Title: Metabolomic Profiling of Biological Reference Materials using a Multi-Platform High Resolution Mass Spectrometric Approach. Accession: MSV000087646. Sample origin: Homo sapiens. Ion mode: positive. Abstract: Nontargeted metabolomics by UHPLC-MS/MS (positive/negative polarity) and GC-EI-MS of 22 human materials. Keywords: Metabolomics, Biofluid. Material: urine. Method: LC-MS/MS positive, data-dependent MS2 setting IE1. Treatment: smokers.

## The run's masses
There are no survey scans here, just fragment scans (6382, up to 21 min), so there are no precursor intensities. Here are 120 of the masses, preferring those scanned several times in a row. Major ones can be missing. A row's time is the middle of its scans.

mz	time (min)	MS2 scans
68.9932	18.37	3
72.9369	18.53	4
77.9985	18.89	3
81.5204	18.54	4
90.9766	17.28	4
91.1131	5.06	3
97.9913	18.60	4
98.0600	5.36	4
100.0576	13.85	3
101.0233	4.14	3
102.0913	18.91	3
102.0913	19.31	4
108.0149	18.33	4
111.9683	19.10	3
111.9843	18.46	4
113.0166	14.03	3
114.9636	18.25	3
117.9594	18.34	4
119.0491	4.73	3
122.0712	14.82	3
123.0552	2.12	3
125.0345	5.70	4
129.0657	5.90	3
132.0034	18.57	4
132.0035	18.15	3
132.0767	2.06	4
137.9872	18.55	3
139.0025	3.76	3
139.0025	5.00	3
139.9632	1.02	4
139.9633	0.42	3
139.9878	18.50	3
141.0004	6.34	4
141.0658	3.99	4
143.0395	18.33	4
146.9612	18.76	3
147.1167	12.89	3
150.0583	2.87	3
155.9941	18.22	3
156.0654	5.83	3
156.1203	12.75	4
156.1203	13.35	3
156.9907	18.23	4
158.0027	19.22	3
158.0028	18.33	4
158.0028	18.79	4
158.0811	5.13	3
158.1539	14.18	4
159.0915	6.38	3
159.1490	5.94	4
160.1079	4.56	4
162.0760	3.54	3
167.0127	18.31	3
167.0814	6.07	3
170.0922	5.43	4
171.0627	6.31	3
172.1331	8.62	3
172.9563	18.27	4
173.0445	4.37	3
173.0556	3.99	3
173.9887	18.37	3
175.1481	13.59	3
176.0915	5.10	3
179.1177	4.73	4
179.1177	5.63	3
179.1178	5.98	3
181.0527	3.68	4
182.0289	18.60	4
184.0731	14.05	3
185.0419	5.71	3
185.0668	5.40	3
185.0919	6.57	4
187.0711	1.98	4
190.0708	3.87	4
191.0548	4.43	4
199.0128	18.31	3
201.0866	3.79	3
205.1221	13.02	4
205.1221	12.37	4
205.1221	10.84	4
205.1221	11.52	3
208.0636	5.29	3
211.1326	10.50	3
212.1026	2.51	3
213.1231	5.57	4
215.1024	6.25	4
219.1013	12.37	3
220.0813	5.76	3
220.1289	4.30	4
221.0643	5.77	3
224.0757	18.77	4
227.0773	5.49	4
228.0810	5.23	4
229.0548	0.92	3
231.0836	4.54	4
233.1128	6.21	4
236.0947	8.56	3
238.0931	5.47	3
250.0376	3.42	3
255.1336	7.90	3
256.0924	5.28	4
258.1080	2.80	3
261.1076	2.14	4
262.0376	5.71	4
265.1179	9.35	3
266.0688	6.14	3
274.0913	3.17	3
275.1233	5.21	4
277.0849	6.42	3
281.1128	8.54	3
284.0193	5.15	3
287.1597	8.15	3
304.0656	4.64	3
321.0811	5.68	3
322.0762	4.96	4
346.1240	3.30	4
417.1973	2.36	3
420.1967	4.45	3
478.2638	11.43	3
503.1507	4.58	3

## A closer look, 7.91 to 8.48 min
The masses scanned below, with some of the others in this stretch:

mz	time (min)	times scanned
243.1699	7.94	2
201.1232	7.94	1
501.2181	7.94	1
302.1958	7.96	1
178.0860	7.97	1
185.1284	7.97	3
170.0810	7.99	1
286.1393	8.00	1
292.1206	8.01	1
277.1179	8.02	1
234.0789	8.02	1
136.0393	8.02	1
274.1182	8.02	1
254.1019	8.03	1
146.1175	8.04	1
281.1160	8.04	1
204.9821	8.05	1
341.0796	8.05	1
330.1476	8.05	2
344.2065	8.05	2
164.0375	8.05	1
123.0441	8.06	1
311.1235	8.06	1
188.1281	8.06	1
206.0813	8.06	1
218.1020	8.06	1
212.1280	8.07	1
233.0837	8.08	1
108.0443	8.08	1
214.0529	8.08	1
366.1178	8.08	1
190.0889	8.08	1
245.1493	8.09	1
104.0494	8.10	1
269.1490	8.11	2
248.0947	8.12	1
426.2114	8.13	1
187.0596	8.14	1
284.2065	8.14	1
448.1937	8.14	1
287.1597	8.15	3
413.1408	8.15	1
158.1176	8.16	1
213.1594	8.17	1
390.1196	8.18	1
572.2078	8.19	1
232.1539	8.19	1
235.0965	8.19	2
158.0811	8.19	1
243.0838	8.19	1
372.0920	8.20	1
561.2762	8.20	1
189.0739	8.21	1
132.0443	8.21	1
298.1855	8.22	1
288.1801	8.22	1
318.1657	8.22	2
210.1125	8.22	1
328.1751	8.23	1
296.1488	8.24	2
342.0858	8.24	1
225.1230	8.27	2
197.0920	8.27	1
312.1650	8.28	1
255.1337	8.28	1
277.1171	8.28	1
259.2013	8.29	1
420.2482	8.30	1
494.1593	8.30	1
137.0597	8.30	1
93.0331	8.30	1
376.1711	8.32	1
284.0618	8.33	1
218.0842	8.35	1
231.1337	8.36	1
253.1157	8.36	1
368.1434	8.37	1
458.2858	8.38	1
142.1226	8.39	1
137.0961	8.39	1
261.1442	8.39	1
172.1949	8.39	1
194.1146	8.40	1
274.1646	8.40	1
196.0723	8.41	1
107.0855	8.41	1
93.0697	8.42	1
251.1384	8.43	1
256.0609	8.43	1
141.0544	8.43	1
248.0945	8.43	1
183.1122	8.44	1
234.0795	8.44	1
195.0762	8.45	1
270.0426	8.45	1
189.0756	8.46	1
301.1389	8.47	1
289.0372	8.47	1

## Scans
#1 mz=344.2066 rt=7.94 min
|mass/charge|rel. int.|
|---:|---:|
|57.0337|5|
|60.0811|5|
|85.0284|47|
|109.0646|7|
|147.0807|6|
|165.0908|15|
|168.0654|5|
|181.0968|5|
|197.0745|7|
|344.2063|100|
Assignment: CAR 10:2;O2, C17H29NO6, [M+H]+; acylcarnitine by its class-specific fragments.
Annotated peaks:
  57.0337: C3H5O+
  60.0811: C3H10N+
  85.0284: C4H5O2+
  109.0646: C7H9O+
  147.0807: C10H11O+
  165.0908: C10H13O2+
  168.0654: C8H10NO3+
  344.2063: C17H30NO6+ (precursor)

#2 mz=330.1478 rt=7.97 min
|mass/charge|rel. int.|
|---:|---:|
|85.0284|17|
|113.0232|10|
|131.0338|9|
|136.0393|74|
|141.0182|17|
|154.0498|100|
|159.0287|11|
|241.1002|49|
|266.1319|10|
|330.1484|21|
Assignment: Tentative composition C14H24N3O4S+. This scan alone may not settle the call. (p = 0.89).
Annotated peaks:
  85.0284: C4H5O2+
  113.0232: C5H5O3+
  131.0338: C5H7O4+
  136.0393: C7H6NO2+
  141.0182: C6H5O4+
  154.0498: C7H8NO3+
  241.1002: C11H17N2O2S+
  266.1319: C13H20N3OS+
  330.1484: C14H24N3O4S+ (precursor)

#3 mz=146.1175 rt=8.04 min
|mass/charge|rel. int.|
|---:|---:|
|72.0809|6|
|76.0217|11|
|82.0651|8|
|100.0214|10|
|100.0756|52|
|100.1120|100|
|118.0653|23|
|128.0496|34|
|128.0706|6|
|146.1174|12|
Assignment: The ion is C7H16NO2+. (p = 1.00). Class: Carboxylic acids and derivatives.
Annotated peaks:
  72.0809: C4H10N+
  82.0651: C5H8N+
  100.0756: C5H10NO+
  100.1120: C6H14N+
  146.1174: C7H16NO2+ (precursor)

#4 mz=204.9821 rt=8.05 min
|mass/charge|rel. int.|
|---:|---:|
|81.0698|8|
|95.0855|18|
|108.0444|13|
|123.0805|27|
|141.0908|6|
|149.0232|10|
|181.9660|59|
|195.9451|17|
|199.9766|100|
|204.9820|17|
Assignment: No confident match or formula.

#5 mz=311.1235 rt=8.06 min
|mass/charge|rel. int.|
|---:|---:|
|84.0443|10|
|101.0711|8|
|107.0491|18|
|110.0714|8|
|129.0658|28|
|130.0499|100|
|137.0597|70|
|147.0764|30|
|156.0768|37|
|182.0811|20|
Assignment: C14H19N2O6+; most likely C14H18N2O6 as [M+H]+. No structure assigned. (p = 0.99). Class: Carboxylic acids and derivatives.
Annotated peaks:
  84.0443: C4H6NO+
  101.0711: C4H9N2O+
  107.0491: C7H7O+
  129.0658: C5H9N2O2+
  130.0499: C5H8NO3+
  137.0597: C8H9O2+
  147.0764: C5H11N2O3+
  182.0811: C9H12NO3+
Candidates for C14H18N2O6 [M+H]+, with the chance of each:
  14% COc1cc(CC(=O)NC(CCC(N)=O)C(=O)O)ccc1O (in silico)
  86% none of these

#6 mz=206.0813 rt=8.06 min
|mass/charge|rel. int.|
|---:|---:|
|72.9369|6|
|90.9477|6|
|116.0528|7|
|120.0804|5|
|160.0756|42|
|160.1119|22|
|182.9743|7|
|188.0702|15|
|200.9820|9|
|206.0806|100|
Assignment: C11H12NO3+; most likely C11H11NO3 as [M+H]+. No structure assigned.

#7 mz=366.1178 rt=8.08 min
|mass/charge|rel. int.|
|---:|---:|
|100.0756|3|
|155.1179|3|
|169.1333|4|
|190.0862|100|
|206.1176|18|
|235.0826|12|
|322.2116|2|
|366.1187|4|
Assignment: C17H20NO8+; most likely C17H19NO8 as [M+H]+. No structure assigned. (p = 0.72).
Annotated peaks:
  190.0862: C11H12NO2+
  206.1176: C12H16NO2+
  366.1187: C17H20NO8+ (precursor)

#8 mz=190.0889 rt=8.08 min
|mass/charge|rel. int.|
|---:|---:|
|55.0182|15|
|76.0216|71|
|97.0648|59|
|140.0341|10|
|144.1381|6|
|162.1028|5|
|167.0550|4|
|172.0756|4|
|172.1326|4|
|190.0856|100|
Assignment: Formula candidates: C8H16NO2S+ 0.61. Top candidate: [M+H]+ of C8H15NO2S. If C8H16NO2S+: fragment formulas: 97.0648 C6H9O+, 76.0216 C2H6NS+, 55.0182 C3H3O+.

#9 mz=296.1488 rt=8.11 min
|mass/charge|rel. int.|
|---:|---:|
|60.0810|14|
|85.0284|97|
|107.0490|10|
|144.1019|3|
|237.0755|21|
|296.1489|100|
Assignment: The ion is C15H22NO5+. (p = 1.00). Class: Fatty Acyls.
Annotated peaks:
  60.0810: C3H10N+
  85.0284: C4H5O2+
  107.0490: C7H7O+
  237.0755: C12H13O5+
  296.1489: C15H22NO5+ (precursor)

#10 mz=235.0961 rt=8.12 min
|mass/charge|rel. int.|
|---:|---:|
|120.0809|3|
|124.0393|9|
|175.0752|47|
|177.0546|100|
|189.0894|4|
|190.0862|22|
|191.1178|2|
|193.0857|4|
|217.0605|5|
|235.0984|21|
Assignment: Tentative composition C13H15O4+. Another ion of the same compound would help confirm this. (p = 0.82).
Annotated peaks:
  175.0752: C11H11O2+
  177.0546: C10H9O3+
  235.0984: C13H15O4+ (precursor)

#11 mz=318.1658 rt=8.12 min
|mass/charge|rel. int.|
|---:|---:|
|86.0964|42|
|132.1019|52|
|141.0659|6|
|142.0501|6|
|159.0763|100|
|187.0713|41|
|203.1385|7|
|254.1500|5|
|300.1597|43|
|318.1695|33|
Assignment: C13H24N3O6+; most likely C13H23N3O6 as [M+H]+. No structure assigned. (p = 0.97). Class: Polypeptides.
Annotated peaks:
  86.0964: C5H12N+
  132.1019: C6H14NO2+
  141.0659: C6H9N2O2+
  142.0501: C6H8NO3+
  159.0763: C6H11N2O3+
  187.0713: C7H11N2O4+
  203.1385: C9H19N2O3+
  254.1500: C12H20N3O3+
  318.1695: C13H24N3O6+ (precursor)
Candidates for C13H23N3O6 [M+H]+, with the chance of each:
  18% Asp-Ala-Leu, CC(C)CC(NC(=O)C(C)NC(=O)C(N)CC(=O)O)C(=O)O
  11% Asp-Ala-Ile, CCC(C)C(NC(=O)C(C)NC(=O)C(N)CC(=O)O)C(=O)O
  71% none of these

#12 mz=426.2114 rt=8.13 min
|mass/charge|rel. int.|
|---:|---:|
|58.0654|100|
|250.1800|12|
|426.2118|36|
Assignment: Tentatively O-Desmethyltramadol glucuronide, CN(C)CC1CCCCC1(O)c1cccc(OC2OC(C(=O)O)C(O)C(O)C2O)c1 or a related isomer (C21H31NO8, [M+H]+). (p = 0.51). Class: Organooxygen compounds.
Annotated peaks:
  58.0654: C3H8N+
  250.1800: C15H24NO2+
  426.2118: C21H32NO8+ (precursor)

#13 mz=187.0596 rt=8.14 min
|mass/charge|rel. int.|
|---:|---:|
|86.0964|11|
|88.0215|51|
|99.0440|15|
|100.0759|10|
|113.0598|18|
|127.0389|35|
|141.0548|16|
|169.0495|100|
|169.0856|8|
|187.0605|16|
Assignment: Mass differences fit H2O to 169.0495, CH2O2 to 141.0548, C2H4O2 to 127.0389, C2H2O3 to 113.0598. Small ions: 169.0495 C8H9O4+, 141.0548 C7H9O3+, 127.0389 C6H7O3+, 113.0598 C6H9O2+, 99.0440 C5H7O2+.

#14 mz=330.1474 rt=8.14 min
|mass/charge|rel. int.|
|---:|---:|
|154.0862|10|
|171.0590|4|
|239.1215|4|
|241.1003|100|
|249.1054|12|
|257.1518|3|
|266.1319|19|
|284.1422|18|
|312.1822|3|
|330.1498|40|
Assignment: The ion is C14H24N3O4S+. (p = 0.97).
Annotated peaks:
  154.0862: C8H12NO2+
  241.1003: C11H17N2O2S+
  249.1054: C13H17N2OS+
  266.1319: C13H20N3OS+
  284.1422: C13H22N3O2S+
  330.1498: C14H24N3O4S+ (precursor)

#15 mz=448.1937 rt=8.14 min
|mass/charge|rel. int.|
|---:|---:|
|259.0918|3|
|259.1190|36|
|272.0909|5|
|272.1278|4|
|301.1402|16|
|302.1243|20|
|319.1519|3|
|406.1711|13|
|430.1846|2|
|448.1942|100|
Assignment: Appears at about the same time as scan 12, and the two masses fit one molecule, C21H31NO8, as [M+H]+ there and [M+Na]+ here. Without that clue: Tentatively NC1=NC2NCC(CNc3ccc(C(=O)NC(CCC(=O)O)C(=O)O)cc3)NC2C(=O)N1 (C19H25N7O6, [M+H]+). (p = 0.56). Class: Carboxylic acids and derivatives.
Annotated peaks:
  259.0918: C10H15N2O6+
  259.1190: C13H15N4O2+
  272.0909: C15H14NO4+
  302.1243: C14H16N5O3+
  319.1519: C14H19N6O3+
  406.1711: C18H24N5O6+
  430.1846: C19H24N7O5+
  448.1942: C19H26N7O6+ (precursor)
Candidates for C19H25N7O6 [M+H]+, with the chance of each:
  56% NC1=NC2NCC(CNc3ccc(C(=O)NC(CCC(=O)O)C(=O)O)cc3)NC2C(=O)N1
  44% none of these

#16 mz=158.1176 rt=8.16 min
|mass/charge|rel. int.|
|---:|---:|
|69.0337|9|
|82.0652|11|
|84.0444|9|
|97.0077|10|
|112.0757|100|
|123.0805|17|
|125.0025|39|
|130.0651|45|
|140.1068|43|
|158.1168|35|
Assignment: C8H16NO2+; most likely C8H15NO2 as [M+H]+. No structure assigned. (p = 0.86).
Annotated peaks:
  69.0337: C4H5O+
  82.0652: C5H8N+
  84.0444: C4H6NO+
  112.0757: C6H10NO+
  123.0805: C8H11O+
  140.1068: C8H14NO+
  158.1168: C8H16NO2+ (precursor)
Candidates for C8H15NO2 [M+H]+, with the chance of each:
  16% 1-(3-hydroxypropyl)piperidin-2-one, O=C1CCCCN1CCCO
  84% none of these

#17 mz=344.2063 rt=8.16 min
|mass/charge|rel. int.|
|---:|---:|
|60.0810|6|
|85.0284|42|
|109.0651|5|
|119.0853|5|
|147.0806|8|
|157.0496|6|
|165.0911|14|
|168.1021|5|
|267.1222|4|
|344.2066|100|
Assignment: Lipid: CAR 10:2;O2 (C17H29NO6, [M+H]+).
Annotated peaks:
  60.0810: C3H10N+
  85.0284: C4H5O2+
  109.0651: C7H9O+
  119.0853: C9H11+
  147.0806: C10H11O+
  157.0496: C7H9O4+
  165.0911: C10H13O2+
  168.1021: C9H14NO2+
  267.1222: C14H19O5+
  344.2066: C17H30NO6+ (precursor)

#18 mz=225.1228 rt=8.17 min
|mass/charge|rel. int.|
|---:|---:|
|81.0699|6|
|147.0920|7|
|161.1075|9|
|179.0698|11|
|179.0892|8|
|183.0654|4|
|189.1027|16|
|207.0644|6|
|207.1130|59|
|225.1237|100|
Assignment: The ion is C11H17N2O3+. (p = 1.00).
Annotated peaks:
  81.0699: C6H9+
  147.0920: C9H11N2+
  161.1075: C10H13N2+
  179.0698: C10H11O3+
  189.1027: C11H13N2O+
  207.1130: C11H15N2O2+
  225.1237: C11H17N2O3+ (precursor)

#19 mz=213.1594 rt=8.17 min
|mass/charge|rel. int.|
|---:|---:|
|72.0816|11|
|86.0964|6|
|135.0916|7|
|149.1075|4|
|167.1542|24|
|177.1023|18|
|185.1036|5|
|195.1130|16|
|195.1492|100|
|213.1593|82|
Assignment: C11H21N2O2+; most likely C11H20N2O2 as [M+H]+. No structure assigned. (p = 0.75).
Annotated peaks:
  72.0816: C4H10N+
  86.0964: C5H12N+
  135.0916: C8H11N2+
  167.1542: C10H19N2+
  195.1492: C11H19N2O+
  213.1593: C11H21N2O2+ (precursor)

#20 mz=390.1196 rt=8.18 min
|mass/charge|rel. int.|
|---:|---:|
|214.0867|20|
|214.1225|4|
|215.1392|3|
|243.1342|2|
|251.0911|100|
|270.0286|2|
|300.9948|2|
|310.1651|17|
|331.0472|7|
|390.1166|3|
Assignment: Tentative composition C20H16N5O4+.

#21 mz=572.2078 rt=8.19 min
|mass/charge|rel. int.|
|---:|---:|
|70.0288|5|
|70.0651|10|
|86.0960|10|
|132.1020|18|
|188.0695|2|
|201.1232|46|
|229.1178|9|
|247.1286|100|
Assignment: Small ions: 132.1020 C6H14NO2+, 86.0960 C5H12N+, 70.0651 C4H8N+, 70.0288 C3H4NO+. Formula candidates: C24H34N3O13+ 0.19.

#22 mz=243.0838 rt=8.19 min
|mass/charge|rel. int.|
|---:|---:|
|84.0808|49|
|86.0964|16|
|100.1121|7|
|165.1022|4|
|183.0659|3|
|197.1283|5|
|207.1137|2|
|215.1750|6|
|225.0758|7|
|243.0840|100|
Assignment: Small ions: 84.0808 C5H10N+. Possible markers: 84.0808 (lysine or pipecolate immonium).

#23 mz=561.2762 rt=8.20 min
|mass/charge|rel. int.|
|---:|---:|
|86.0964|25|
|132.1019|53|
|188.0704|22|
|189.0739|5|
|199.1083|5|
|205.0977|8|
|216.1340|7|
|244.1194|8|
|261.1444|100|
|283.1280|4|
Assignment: Small ions: 132.1019 C6H14NO2+, 86.0964 C5H12N+. Possible markers: 86.0964 (leucine or isoleucine immonium).

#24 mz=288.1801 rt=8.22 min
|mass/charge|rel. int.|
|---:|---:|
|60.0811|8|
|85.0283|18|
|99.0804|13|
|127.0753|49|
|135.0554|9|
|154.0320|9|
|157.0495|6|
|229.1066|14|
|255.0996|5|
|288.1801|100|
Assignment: A weak lead: CAR 7:1;O, C14H25NO5, [M+H]+. (p = 0.68).
Annotated peaks:
  60.0811: C3H10N+
  85.0283: C4H5O2+
  99.0804: C6H11O+
  127.0753: C7H11O2+
  157.0495: C7H9O4+
  229.1066: C11H17O5+
  288.1801: C14H26NO5+ (precursor)

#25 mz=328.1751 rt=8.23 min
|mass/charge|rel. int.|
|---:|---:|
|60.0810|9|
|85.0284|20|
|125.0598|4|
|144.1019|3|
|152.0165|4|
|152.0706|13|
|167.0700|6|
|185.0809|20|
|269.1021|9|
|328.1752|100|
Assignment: C16H26NO6+; most likely C16H25NO6 as [M+H]+. No structure assigned. (p = 0.71). Class: Fatty Acyls.
Annotated peaks:
  60.0810: C3H10N+
  85.0284: C4H5O2+
  125.0598: C7H9O2+
  144.1019: C7H14NO2+
  152.0706: C8H10NO2+
  167.0700: C9H11O3+
  185.0809: C9H13O4+
  269.1021: C13H17O6+
  328.1752: C16H26NO6+ (precursor)

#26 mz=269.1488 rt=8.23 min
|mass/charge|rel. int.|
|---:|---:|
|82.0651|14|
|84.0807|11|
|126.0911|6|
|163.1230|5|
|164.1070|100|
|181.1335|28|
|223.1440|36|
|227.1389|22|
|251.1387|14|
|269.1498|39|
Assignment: C13H21N2O4+; most likely C13H20N2O4 as [M+H]+. No structure assigned. (p = 0.96). Class: Carboxylic acids and derivatives.
Annotated peaks:
  82.0651: C5H8N+
  84.0807: C5H10N+
  126.0911: C7H12NO+
  163.1230: C10H15N2+
  164.1070: C10H14NO+
  181.1335: C10H17N2O+
  223.1440: C12H19N2O2+
  227.1389: C11H19N2O3+
  251.1387: C13H19N2O3+
  269.1498: C13H21N2O4+ (precursor)
Candidates for C13H20N2O4 [M+H]+, with the chance of each:
  13% C#CCCC(=O)NCCCCC(NC(C)=O)C(=O)O (in silico)
  13% CC(=O)NC(CCCCNCc1ccco1)C(=O)O
  74% none of these

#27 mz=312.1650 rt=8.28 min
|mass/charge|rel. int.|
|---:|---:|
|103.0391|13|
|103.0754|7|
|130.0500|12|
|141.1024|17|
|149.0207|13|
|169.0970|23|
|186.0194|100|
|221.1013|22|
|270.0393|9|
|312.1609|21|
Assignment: Mass differences fit C3H9NO2 to 221.1013. Small ions: 169.0970 C8H13N2O2+, 141.1024 C7H13N2O+, 103.0754 C5H11O2+, 103.0391 C4H7O3+.

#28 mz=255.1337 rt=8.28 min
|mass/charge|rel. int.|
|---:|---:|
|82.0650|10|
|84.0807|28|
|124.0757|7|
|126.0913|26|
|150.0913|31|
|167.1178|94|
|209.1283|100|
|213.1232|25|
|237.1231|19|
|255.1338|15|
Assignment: C12H19N2O4+; most likely C12H18N2O4 as [M+H]+. No structure assigned. (p = 0.82). Class: Carboxylic acids and derivatives.
Annotated peaks:
  82.0650: C5H8N+
  84.0807: C5H10N+
  124.0757: C7H10NO+
  126.0913: C7H12NO+
  150.0913: C9H12NO+
  167.1178: C9H15N2O+
  209.1283: C11H17N2O2+
  213.1232: C10H17N2O3+
  237.1231: C12H17N2O3+
  255.1338: C12H19N2O4+ (precursor)
Candidates for C12H18N2O4 [M+H]+, with the chance of each:
  43% 2-acetamido-6-(5-oxo-2H-pyrrol-1-yl)hexanoic acid, CC(=O)NC(CCCCN1CC=CC1=O)C(=O)O
  7% Pyridosine, Cc1cc(=O)c(O)cn1CCCCC(N)C(=O)O
  4% CC#CC(=O)NCCCCC(NC(C)=O)C(=O)O (in silico)
  46% none of these

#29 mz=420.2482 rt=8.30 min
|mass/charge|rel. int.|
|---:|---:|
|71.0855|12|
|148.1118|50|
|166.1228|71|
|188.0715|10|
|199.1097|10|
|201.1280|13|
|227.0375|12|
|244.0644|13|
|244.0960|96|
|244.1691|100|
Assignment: Small ions: 166.1228 C10H16NO+, 148.1118 C10H14N+, 71.0855 C5H11+. Formula candidates: C22H34N3O5+ 0.14.

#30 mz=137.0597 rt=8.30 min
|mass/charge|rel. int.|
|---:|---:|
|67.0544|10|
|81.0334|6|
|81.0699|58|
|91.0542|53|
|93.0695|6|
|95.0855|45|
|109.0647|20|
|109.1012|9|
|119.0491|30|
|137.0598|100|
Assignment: The ion is C8H9O2+. (p = 1.00).
Annotated peaks:
  67.0544: C5H7+
  81.0334: C5H5O+
  81.0699: C6H9+
  91.0542: C7H7+
  93.0695: C7H9+
  109.0647: C7H9O+
  119.0491: C8H7O+
  137.0598: C8H9O2+ (precursor)
Candidates for C8H8O2 [M+H]+, with the chance of each:
  10% 3-ethylcyclohexa-3,5-diene-1,2-dione, CCC1=CC=CC(=O)C1=O
  6% 4-ethylcyclohexa-3,5-diene-1,2-dione, CCC1=CC(=O)C(=O)C=C1
  4% CC(O)=C1C=CC=CC1=O
  4% 2-hydroxy-3-methylcyclohepta-2,4,6-trien-1-one, Cc1ccccc(=O)c1O
  76% none of these

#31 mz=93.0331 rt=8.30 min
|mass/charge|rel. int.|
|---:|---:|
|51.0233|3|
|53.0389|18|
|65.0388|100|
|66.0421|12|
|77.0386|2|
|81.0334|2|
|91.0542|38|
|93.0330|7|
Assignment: Tentative composition C6H5O+. Possibly formed in the source. (p = 0.76).
Annotated peaks:
  65.0388: C5H5+
  93.0330: C6H5O+ (precursor)

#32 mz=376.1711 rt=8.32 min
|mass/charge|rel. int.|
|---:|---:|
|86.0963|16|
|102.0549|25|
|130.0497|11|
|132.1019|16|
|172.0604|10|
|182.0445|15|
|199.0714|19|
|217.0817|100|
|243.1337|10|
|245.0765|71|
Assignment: C15H26N3O8+; most likely C15H25N3O8 as [M+H]+. No structure assigned. (p = 0.98).
Annotated peaks:
  86.0963: C5H12N+
  102.0549: C4H8NO2+
  130.0497: C5H8NO3+
  132.1019: C6H14NO2+
  172.0604: C7H10NO4+
  182.0445: C8H8NO4+
  199.0714: C8H11N2O4+
  217.0817: C8H13N2O5+
  243.1337: C11H19N2O4+
  245.0765: C9H13N2O6+
Candidates for C15H25N3O8 [M+H]+, with the chance of each:
  9% Asp-Glu-Ile, CCC(C)C(NC(=O)C(CCC(=O)O)NC(=O)C(N)CC(=O)O)C(=O)O
  8% Asp-Glu-Leu, CC(C)CC(NC(=O)C(CCC(=O)O)NC(=O)C(N)CC(=O)O)C(=O)O
  83% none of these

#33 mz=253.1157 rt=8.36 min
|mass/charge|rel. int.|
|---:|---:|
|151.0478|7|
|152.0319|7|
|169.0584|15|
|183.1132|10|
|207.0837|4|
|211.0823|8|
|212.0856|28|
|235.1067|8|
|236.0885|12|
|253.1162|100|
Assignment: C10H18N2NaO4+; most likely C10H18N2O4 as [M+Na]+. No structure assigned. (p = 0.92). Class: Carboxylic acids and derivatives. Another ion of the same compound would help confirm this.
Annotated peaks:
  151.0478: C5H8N2NaO2+
  152.0319: C5H7NNaO3+
  169.0584: C5H10N2NaO3+
  183.1132: C9H15N2O2+
  236.0885: C10H15NNaO4+
  253.1162: C10H18N2NaO4+ (precursor)

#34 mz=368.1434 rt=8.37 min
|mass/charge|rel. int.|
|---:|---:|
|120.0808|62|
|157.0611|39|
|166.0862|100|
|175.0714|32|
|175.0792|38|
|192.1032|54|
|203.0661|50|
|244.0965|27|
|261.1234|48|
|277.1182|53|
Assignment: Small ions: 157.0611 C6H9N2O3+, 120.0808 C8H10N+. Possible markers: 120.0808 (phenylalanine immonium).

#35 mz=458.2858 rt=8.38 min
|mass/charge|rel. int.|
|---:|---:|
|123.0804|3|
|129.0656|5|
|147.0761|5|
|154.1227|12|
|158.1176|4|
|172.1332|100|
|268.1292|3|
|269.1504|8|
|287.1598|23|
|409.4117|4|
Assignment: Formula candidates: C22H40N3O7+ 0.77. Top candidate: [M+H]+ of C22H39N3O7. If C22H40N3O7+: fragments: 287.1598 C13H23N2O5+, 269.1504 C13H21N2O4+, 172.1332 C9H18NO2+, 158.1176 C8H16NO2+, 154.1227 C9H16NO+, 147.0761 C5H11N2O3+, 129.0656 C5H9N2O2+.

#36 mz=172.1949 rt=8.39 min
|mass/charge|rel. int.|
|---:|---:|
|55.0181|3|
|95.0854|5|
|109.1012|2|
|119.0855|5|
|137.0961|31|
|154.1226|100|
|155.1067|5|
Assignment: Unassigned.

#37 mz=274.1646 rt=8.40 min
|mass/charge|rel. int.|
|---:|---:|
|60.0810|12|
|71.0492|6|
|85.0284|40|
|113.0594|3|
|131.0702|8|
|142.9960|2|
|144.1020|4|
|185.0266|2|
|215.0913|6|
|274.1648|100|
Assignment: Lipid: CAR 6:1;O (C13H23NO5, [M+H]+). Only the carbons, unsaturation and extra oxygens of the chain are known.
Annotated peaks:
  60.0810: C3H10N+
  71.0492: C4H7O+
  85.0284: C4H5O2+
  113.0594: C6H9O2+
  131.0702: C6H11O3+
  144.1020: C7H14NO2+
  215.0913: C10H15O5+
  274.1648: C13H24NO5+ (precursor)

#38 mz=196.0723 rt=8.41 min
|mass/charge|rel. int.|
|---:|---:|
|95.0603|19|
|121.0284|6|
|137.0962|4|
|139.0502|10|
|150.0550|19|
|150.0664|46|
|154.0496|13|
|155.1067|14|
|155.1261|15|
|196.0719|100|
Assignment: C8H10N3O3+; most likely C8H9N3O3 as [M+H]+. No structure assigned. (p = 0.87). Class: Carboxylic acids and derivatives.
Annotated peaks:
  95.0603: C5H7N2+
  121.0284: C7H5O2+
  139.0502: C6H7N2O2+
  150.0664: C7H8N3O+
  154.0496: C7H8NO3+
  196.0719: C8H10N3O3+ (precursor)
Candidates for C8H9N3O3 [M+H]+, with the chance of each:
  21% 2-[(2-methylpyrimidine-4-carbonyl)amino]acetic acid, Cc1nccc(C(=O)NCC(=O)O)n1
  79% none of these

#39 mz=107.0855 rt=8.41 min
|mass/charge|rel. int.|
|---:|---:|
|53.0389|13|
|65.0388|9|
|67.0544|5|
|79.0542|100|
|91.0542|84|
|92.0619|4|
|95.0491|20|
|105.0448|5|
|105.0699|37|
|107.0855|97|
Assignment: The ion is C8H11+. Possibly formed in the source. (p = 1.00).
Annotated peaks:
  53.0389: C4H5+
  65.0388: C5H5+
  67.0544: C5H7+
  79.0542: C6H7+
  91.0542: C7H7+
  107.0855: C8H11+ (precursor)

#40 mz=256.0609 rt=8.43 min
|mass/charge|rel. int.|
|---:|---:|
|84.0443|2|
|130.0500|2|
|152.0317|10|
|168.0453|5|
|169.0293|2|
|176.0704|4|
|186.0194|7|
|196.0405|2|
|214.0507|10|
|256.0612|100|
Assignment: Tentative composition C9H15NNaO4S+. (p = 0.80).
Annotated peaks:
  84.0443: C4H6NO+
  130.0500: C5H8NO3+
  152.0317: C5H7NNaO3+
  168.0453: C6H11NNaOS+
  169.0293: C6H10NaO2S+
  186.0194: C5H9NNaO3S+
  196.0405: C7H11NNaO2S+
  214.0507: C7H13NNaO3S+
  256.0612: C9H15NNaO4S+ (precursor)

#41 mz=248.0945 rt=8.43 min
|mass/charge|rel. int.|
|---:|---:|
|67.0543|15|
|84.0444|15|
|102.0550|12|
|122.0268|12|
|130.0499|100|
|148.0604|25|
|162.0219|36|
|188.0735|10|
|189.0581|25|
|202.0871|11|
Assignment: C10H18NO4S+; most likely C10H17NO4S as [M+H]+. No structure assigned. (p = 0.97). Class: Carboxylic acids and derivatives.
Annotated peaks:
  67.0543: C5H7+
  84.0444: C4H6NO+
  102.0550: C4H8NO2+
  122.0268: C3H8NO2S+
  130.0499: C5H8NO3+
  148.0604: C5H10NO4+
  162.0219: C5H8NO3S+
  188.0735: C8H14NO2S+
  189.0581: C8H13O3S+
Candidates for C10H17NO4S [M+H]+, with the chance of each:
  39% 2-acetamido-3-(2-hydroxycyclopentyl)sulfanylpropanoic acid, CC(=O)NC(CSC1CCCC1O)C(=O)O
  61% none of these

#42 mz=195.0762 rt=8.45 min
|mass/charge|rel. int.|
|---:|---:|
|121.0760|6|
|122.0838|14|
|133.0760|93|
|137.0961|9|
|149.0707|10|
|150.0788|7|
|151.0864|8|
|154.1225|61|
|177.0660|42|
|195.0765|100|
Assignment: The ion is C9H11N2O3+. (p = 0.99).
Annotated peaks:
  121.0760: C7H9N2+
  122.0838: C7H10N2+•
  133.0760: C8H9N2+
  149.0707: C8H9N2O+
  151.0864: C8H11N2O+
  177.0660: C9H9N2O2+
  195.0765: C9H11N2O3+ (precursor)

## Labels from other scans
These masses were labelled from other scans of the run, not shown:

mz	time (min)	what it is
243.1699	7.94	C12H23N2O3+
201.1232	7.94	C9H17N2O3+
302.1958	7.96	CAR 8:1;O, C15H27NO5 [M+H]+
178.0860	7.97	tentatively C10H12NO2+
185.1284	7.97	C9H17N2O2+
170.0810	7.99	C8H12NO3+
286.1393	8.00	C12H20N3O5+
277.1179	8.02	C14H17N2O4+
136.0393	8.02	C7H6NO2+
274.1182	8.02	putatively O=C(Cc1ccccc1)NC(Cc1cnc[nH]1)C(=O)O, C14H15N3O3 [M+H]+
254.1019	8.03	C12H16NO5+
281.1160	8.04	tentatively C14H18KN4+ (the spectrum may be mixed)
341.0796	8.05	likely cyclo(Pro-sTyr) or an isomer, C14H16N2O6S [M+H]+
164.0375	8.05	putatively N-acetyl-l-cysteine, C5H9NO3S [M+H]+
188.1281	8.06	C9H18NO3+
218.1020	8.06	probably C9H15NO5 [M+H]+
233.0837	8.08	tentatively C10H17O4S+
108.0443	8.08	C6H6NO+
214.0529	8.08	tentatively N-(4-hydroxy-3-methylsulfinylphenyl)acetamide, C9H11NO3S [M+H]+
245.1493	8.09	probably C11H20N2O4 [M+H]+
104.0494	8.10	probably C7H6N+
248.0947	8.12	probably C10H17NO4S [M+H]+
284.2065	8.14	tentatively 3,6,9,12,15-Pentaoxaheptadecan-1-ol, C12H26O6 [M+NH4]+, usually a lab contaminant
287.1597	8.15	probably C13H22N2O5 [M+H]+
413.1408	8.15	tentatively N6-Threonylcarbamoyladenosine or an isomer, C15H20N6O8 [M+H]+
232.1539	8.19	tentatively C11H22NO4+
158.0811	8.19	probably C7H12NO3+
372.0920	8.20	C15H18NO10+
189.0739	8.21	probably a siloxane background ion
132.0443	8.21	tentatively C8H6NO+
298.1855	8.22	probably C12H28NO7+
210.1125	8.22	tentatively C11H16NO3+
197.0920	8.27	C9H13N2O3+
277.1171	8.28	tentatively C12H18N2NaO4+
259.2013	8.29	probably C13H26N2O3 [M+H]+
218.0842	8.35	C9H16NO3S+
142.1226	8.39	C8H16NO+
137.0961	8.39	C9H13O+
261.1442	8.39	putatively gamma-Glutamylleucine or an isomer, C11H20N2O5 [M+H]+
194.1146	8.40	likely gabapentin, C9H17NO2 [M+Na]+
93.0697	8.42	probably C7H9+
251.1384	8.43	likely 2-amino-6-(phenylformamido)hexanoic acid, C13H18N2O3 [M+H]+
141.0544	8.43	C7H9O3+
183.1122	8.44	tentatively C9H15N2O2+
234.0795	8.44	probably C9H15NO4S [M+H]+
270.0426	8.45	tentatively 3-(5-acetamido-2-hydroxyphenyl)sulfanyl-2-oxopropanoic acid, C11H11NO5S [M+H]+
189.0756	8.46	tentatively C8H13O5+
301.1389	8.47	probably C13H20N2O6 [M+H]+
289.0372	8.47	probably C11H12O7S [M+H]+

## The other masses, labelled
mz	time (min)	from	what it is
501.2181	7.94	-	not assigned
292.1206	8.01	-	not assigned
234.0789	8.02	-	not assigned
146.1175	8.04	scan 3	C7H16NO2+
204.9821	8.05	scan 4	not assigned
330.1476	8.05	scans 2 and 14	tentatively C14H24N3O4S+
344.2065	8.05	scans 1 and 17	CAR 10:2;O2, C17H29NO6 [M+H]+
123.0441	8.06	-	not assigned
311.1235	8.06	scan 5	probably C14H18N2O6 [M+H]+
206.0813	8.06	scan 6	probably C11H11NO3 [M+H]+
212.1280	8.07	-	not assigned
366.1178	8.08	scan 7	probably C17H19NO8 [M+H]+
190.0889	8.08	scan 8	not assigned
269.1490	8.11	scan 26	probably C13H20N2O4 [M+H]+
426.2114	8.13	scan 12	tentatively O-Desmethyltramadol glucuronide or an isomer, C21H31NO8 [M+H]+
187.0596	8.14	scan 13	not assigned
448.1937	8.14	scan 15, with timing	tentatively NC1=NC2NCC(CNc3ccc(C(=O)NC(CCC(=O)O)C(=O)O)cc3)NC2C(=O)N1, C19H25N7O6 [M+H]+, though it may just be [M+Na]+ of the molecule that gives 426.2114 (tentatively O-Desmethyltramadol glucuronide or an isomer)
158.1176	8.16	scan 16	probably C8H15NO2 [M+H]+
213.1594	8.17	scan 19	probably C11H20N2O2 [M+H]+
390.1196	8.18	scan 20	tentatively C20H16N5O4+
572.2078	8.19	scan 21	not assigned
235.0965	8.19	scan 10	tentatively C13H15O4+
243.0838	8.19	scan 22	not assigned
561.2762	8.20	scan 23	not assigned
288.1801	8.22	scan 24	tentatively CAR 7:1;O, C14H25NO5 [M+H]+
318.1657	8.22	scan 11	probably C13H23N3O6 [M+H]+
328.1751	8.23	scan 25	probably C16H25NO6 [M+H]+
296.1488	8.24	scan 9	C15H22NO5+
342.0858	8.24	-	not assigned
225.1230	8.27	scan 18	C11H17N2O3+
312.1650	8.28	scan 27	not assigned
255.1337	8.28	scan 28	probably C12H18N2O4 [M+H]+
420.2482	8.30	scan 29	not assigned
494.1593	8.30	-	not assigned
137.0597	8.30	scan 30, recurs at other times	C8H9O2+ (perhaps background, or a peak's tail)
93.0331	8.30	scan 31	tentatively C6H5O+
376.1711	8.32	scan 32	probably C15H25N3O8 [M+H]+
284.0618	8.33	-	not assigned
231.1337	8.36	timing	probably [M+H]+ of the molecule that gives 253.1157 (C10H18N2O4)
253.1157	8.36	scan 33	probably C10H18N2O4 [M+Na]+
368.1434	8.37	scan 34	not assigned
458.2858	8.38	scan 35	not assigned
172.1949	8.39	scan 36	not assigned
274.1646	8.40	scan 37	CAR 6:1;O, C13H23NO5 [M+H]+
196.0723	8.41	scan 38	probably C8H9N3O3 [M+H]+
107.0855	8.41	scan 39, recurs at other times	C8H11+ (perhaps background, or a peak's tail)
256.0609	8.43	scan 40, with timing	probably [M+Na]+ of the molecule that gives 234.0795 (C9H15NO4S)
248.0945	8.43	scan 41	probably C10H17NO4S [M+H]+
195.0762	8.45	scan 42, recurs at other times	C9H11N2O3+ (perhaps background, or a peak's tail)

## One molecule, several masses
- At 8.36 min, 2 masses probably come from one molecule, C10H18N2O4: 253.1157 [M+Na]+ and 231.1337 [M+H]+.
- At 8.44 min, 2 masses probably come from one molecule, C9H15NO4S: 234.0795 [M+H]+ and 256.0609 [M+Na]+.